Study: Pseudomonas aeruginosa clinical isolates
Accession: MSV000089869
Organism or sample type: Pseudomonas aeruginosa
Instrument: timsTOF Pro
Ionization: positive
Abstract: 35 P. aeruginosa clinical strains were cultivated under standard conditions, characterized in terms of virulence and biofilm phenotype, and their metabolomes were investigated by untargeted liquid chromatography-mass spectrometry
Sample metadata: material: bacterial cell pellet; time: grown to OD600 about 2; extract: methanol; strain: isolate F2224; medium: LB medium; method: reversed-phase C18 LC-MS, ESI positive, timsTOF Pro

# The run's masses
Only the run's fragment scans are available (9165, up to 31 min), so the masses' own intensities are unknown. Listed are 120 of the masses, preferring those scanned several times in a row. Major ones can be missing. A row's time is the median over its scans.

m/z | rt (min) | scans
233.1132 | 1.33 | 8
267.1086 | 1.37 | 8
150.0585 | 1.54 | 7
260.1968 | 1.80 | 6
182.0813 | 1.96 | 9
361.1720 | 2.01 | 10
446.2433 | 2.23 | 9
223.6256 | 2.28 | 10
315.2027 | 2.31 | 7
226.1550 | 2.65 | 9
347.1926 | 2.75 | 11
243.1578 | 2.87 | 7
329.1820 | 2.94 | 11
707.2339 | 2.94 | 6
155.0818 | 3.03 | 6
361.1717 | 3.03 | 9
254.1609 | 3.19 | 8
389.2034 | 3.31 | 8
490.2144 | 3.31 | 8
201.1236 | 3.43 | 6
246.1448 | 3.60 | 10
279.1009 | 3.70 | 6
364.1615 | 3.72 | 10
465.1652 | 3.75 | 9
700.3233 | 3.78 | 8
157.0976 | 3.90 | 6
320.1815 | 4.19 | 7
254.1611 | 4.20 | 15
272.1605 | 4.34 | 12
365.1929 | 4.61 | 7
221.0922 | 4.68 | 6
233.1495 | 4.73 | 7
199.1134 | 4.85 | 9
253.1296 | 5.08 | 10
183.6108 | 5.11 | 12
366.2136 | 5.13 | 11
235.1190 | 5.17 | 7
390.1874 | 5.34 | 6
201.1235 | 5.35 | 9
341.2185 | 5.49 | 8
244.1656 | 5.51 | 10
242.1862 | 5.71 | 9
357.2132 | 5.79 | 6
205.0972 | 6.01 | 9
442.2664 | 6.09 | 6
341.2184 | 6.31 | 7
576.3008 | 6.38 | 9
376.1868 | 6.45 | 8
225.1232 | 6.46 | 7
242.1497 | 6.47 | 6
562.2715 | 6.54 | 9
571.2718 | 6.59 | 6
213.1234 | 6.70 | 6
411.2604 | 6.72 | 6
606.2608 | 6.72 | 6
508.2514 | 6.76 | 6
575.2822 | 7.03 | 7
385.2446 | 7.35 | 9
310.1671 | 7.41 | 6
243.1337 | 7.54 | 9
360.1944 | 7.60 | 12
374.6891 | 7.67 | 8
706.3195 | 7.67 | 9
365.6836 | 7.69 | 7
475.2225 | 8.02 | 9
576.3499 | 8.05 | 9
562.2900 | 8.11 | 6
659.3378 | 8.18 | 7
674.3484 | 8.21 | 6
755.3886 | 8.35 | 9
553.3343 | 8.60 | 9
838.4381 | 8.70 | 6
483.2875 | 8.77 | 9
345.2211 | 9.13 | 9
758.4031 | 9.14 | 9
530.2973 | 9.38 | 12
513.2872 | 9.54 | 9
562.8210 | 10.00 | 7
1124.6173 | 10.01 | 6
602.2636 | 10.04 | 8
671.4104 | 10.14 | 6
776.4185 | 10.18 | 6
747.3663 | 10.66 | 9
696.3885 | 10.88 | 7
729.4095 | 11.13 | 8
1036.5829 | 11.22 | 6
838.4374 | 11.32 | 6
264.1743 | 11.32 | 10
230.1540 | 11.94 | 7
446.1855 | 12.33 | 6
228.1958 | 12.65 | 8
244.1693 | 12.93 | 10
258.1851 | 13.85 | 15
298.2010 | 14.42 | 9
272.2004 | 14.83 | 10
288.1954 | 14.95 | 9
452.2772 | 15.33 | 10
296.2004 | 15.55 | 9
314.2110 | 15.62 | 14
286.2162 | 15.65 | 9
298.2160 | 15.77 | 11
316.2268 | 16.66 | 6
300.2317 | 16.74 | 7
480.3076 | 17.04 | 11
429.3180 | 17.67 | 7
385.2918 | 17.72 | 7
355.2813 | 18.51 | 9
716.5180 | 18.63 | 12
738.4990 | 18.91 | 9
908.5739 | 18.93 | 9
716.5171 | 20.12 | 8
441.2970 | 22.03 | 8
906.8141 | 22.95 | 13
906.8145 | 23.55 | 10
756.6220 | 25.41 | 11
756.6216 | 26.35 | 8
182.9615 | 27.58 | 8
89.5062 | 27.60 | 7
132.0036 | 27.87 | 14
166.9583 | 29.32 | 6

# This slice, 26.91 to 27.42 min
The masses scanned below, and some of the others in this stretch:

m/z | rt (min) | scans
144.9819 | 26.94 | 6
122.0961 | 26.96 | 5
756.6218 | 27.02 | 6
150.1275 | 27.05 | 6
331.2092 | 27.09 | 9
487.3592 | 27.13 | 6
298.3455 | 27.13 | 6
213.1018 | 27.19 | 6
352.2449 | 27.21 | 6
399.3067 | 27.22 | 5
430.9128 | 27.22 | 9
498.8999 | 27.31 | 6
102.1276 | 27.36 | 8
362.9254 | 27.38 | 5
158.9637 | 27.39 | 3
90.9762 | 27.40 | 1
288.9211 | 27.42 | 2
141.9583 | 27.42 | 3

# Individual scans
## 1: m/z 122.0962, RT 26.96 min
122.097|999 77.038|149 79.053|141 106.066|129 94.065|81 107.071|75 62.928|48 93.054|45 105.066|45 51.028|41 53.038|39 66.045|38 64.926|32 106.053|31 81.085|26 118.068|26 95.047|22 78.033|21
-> Composition C8H12N+; not identified further. A better scan would help confirm this.

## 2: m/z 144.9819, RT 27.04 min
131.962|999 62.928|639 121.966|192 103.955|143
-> Reads as inorganic or metal-containing ion. Estimated probability 0.80.

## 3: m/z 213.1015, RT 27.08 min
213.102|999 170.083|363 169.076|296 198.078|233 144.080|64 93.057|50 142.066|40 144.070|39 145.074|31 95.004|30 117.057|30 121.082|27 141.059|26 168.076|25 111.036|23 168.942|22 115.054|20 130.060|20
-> Likely formula C13H12N2O ([M+H]+, ion C13H13N2O+). A better scan would help confirm this. Estimated probability 0.83.
Peaks:
m/z 213.102 precursor
m/z 198.078 C12H10N2O+•
m/z 169.076 C11H9N2+
m/z 142.066 C10H8N+
m/z 115.054 C9H7+
m/z 93.057 C6H7N+•
Structure candidates for C13H12N2O [M+H]+, most likely first:
32% Harmine, COc1ccc2c(c1)[nH]c1c(C)nccc12
9% 6-Methoxyharman, COc1ccc2[nH]c3c(C)nccc3c2c1
59% none of these

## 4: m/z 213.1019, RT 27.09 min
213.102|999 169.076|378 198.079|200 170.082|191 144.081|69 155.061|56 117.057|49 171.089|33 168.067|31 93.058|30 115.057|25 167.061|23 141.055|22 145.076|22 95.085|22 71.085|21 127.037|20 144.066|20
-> Likely Harmine, COc1ccc2c(c1)[nH]c1c(C)nccc12 (C13H12N2O, [M+H]+). Estimated probability 0.85. Likely class: Harmala alkaloids.
Peaks:
m/z 213.102 precursor
m/z 198.079 C12H10N2O+•
m/z 169.076 C11H9N2+
m/z 167.061 C11H7N2+
m/z 155.061 C10H7N2+
m/z 145.076 C9H9N2+
m/z 144.081 C10H10N+
m/z 117.057 C8H7N+•
Structure candidates for C13H12N2O [M+H]+, most likely first:
85% Harmine, COc1ccc2c(c1)[nH]c1c(C)nccc12
15% none of these

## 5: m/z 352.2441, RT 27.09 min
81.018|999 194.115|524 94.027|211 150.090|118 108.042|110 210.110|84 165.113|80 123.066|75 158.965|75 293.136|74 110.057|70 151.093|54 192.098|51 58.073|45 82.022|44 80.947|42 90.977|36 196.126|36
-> Likely formula C18H35NO4 ([M+Na]+, ion C18H35NNaO4+). Estimated probability 0.73.
Peaks:
m/z 210.110 C9H17NNaO3+
m/z 194.115 C9H17NNaO2+
m/z 165.113 C7H17O4+
m/z 150.090 C7H13NNaO+
m/z 123.066 C4H11O4+
m/z 108.042 C4H7NNaO+
m/z 94.027 C3H5NNaO+
Structure candidates for C18H35NO4 [M+Na]+, most likely first:
19% CCCCCCCCC1OOC(CCCCCCCC(N)=O)O1 (in silico)
81% none of these

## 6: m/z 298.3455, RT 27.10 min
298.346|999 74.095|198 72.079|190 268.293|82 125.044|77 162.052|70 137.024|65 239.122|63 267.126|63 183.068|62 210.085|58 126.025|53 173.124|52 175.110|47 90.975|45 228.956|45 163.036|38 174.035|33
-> Composition C20H44N+; not identified further. A better scan would help confirm this.

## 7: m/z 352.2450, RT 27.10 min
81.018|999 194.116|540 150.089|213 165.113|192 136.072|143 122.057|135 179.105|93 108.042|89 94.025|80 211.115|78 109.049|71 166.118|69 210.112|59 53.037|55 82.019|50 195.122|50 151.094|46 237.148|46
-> Likely formula C18H35NO4 ([M+Na]+, ion C18H35NNaO4+). Estimated probability 0.74.
Peaks:
m/z 194.116 C9H17NNaO2+
m/z 179.105 C9H16NaO2+
m/z 165.113 C7H17O4+
m/z 150.089 C7H13NNaO+
m/z 122.057 C5H9NNaO+
m/z 109.049 C3H9O4+
m/z 108.042 C4H7NNaO+
Structure candidates for C18H35NO4 [M+Na]+, most likely first:
19% CCCCCCCCC1OOC(CCCCCCCC(N)=O)O1 (in silico)
81% none of these

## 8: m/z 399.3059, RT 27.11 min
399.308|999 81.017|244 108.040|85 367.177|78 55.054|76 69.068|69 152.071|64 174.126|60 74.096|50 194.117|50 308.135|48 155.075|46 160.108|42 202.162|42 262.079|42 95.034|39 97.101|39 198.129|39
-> Low-mass fragments fit 160.108 C6H14N3O2+, 152.071 C8H10NO2+, 97.101 C7H13+, 55.054 C4H7+. No confident formula. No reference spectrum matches.

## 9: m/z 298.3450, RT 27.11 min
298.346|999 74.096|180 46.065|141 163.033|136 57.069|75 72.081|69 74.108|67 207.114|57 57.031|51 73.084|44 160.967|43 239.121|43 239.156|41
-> Composition C20H44N+; not identified further. A better scan would help confirm this.

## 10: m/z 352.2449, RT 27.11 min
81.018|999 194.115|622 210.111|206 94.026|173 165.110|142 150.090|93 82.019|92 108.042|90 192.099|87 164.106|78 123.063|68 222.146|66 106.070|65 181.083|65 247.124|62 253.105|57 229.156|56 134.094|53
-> Likely formula C18H35NO4 ([M+Na]+, ion C18H35NNaO4+). Estimated probability 0.74.
Peaks:
m/z 222.146 C11H21NNaO2+
m/z 210.111 C9H17NNaO3+
m/z 194.115 C9H17NNaO2+
m/z 192.099 C9H15NNaO2+
m/z 164.106 C10H14NO+
m/z 150.090 C7H13NNaO+
m/z 134.094 C7H13NNa+
m/z 108.042 C4H7NNaO+
m/z 94.026 C3H5NNaO+
Structure candidates for C18H35NO4 [M+Na]+, most likely first:
19% CCCCCCCCC1OOC(CCCCCCCC(N)=O)O1 (in silico)
81% none of these

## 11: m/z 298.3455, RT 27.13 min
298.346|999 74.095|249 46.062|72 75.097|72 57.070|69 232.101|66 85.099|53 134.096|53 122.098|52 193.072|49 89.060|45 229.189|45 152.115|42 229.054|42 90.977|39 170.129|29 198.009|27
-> Best ion formula, uncertain: C20H44N+.

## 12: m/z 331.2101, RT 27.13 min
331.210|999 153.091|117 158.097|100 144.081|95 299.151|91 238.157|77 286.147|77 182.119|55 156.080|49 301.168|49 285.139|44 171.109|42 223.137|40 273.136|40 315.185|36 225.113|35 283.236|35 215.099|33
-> No confident formula. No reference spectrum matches.

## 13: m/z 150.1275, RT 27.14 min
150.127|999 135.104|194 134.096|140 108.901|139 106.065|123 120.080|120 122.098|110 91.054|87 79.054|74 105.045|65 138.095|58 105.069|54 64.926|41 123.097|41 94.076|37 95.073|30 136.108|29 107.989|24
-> Composition C10H16N+; not identified further. A better scan would help confirm this. Estimated probability 0.97.
Peaks:
m/z 150.127 precursor
m/z 135.104 C9H13N+•
m/z 134.096 C9H12N+
m/z 122.098 C8H12N+
m/z 120.080 C8H10N+
m/z 106.065 C7H8N+
m/z 91.054 C7H7+
m/z 79.054 C6H7+

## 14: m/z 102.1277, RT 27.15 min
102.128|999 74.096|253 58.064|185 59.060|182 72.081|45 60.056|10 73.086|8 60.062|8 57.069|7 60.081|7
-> Best ion formula, uncertain: C6H16N+. The call may need more than this one scan.

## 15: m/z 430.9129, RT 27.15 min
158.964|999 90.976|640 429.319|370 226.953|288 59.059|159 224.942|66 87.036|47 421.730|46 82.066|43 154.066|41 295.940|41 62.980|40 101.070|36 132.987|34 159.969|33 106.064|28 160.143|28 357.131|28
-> Reads as salt cluster ion. Estimated probability 0.84.

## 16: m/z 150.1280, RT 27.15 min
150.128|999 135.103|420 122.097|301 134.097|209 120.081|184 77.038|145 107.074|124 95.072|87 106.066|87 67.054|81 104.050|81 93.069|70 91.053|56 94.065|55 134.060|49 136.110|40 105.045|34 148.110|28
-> Composition C10H16N+; not identified further. Estimated probability 0.99.
Peaks:
m/z 150.128 precursor
m/z 134.097 C9H12N+
m/z 122.097 C8H12N+
m/z 120.081 C8H10N+
m/z 107.074 C7H9N+•
m/z 106.066 C7H8N+
m/z 94.065 C6H8N+
m/z 93.069 C7H9+
m/z 77.038 C6H5+
m/z 67.054 C5H7+

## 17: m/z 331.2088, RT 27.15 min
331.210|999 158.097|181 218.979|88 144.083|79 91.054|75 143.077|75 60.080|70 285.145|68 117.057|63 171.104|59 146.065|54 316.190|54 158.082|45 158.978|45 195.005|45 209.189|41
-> Low-mass fragments fit 91.054 C7H7+. No confident formula. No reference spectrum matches.

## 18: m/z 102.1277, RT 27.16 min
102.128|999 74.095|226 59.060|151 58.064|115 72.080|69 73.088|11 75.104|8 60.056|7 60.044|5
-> Best ion formula, uncertain: C6H16N+. The call may need more than this one scan.

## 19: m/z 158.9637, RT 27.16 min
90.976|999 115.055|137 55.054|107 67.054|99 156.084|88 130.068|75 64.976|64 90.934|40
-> Reads as salt cluster ion. Estimated probability 0.80.

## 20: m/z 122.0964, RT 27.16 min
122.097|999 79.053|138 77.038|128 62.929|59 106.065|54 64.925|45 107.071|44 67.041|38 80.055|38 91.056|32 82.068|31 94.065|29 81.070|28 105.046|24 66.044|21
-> Likely formula C8H11N ([M+H]+, ion C8H12N+).

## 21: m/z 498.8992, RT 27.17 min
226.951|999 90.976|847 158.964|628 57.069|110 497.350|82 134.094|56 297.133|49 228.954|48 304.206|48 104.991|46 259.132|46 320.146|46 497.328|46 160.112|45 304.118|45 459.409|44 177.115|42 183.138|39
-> Reads as salt cluster ion. Estimated probability 0.96.

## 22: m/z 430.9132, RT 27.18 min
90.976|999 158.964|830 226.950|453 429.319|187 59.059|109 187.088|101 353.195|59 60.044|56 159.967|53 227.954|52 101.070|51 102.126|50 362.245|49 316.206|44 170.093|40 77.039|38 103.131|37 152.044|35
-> Reads as salt cluster ion. Estimated probability 0.80.

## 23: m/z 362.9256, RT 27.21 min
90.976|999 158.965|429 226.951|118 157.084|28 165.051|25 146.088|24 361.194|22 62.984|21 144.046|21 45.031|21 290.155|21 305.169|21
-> Reads as salt cluster ion. Estimated probability 0.94.

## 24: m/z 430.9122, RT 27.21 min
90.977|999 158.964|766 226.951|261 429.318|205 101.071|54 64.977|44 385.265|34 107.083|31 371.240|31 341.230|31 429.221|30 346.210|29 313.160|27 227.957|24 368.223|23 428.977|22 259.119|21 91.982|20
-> Reads as salt cluster ion. Estimated probability 0.84.

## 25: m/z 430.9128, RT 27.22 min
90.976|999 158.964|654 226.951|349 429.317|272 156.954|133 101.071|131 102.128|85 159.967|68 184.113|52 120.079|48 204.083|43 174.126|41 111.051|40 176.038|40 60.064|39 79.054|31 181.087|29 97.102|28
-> Reads as salt cluster ion. Estimated probability 0.80.

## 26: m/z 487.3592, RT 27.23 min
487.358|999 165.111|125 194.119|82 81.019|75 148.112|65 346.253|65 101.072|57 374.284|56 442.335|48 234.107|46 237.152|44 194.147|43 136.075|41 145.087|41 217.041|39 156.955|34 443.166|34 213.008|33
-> Low-mass fragments fit 148.112 C10H14N+, 145.087 C7H13O3+, 101.072 C4H9N2O+. No confident formula. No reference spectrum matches.

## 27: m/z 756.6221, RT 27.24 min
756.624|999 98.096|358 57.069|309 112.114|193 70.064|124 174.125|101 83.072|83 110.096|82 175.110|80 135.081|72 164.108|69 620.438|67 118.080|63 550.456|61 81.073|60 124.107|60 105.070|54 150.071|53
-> Low-mass fragments fit 164.108 C10H14NO+, 135.081 C9H11O+, 110.096 C7H12N+, 105.070 C8H9+, 98.096 C6H12N+. No confident formula. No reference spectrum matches.

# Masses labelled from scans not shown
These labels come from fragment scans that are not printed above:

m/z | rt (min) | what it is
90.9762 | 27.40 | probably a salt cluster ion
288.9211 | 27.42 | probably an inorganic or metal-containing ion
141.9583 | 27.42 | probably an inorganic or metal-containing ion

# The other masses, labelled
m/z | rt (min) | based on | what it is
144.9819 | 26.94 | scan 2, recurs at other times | probably an inorganic or metal-containing ion (perhaps background, or a peak's tail)
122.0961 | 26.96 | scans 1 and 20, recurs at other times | probably C8H11N [M+H]+ (perhaps background, or a peak's tail)
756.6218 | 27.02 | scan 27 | unknown
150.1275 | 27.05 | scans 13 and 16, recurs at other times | probably C10H16N+ (perhaps background, or a peak's tail)
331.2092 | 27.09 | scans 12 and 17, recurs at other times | unknown (perhaps background, or a peak's tail)
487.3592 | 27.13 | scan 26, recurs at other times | unknown (perhaps background, or a peak's tail)
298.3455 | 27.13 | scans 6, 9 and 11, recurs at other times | probably C20H44N+ (perhaps background, or a peak's tail)
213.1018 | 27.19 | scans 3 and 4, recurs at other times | likely Harmine, C13H12N2O [M+H]+ (perhaps background, or a peak's tail)
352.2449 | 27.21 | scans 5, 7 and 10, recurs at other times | probably C18H35NO4 [M+Na]+ (perhaps background, or a peak's tail)
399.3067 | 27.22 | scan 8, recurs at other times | unknown (perhaps background, or a peak's tail)
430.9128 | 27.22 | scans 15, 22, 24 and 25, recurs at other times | probably a salt cluster ion (perhaps background, or a peak's tail)
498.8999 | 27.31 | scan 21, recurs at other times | probably a salt cluster ion (perhaps background, or a peak's tail)
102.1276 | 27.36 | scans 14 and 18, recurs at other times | tentatively C6H16N+ (perhaps background, or a peak's tail)
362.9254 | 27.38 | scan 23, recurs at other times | probably a salt cluster ion (perhaps background, or a peak's tail)
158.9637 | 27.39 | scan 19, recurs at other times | probably a salt cluster ion (perhaps background, or a peak's tail)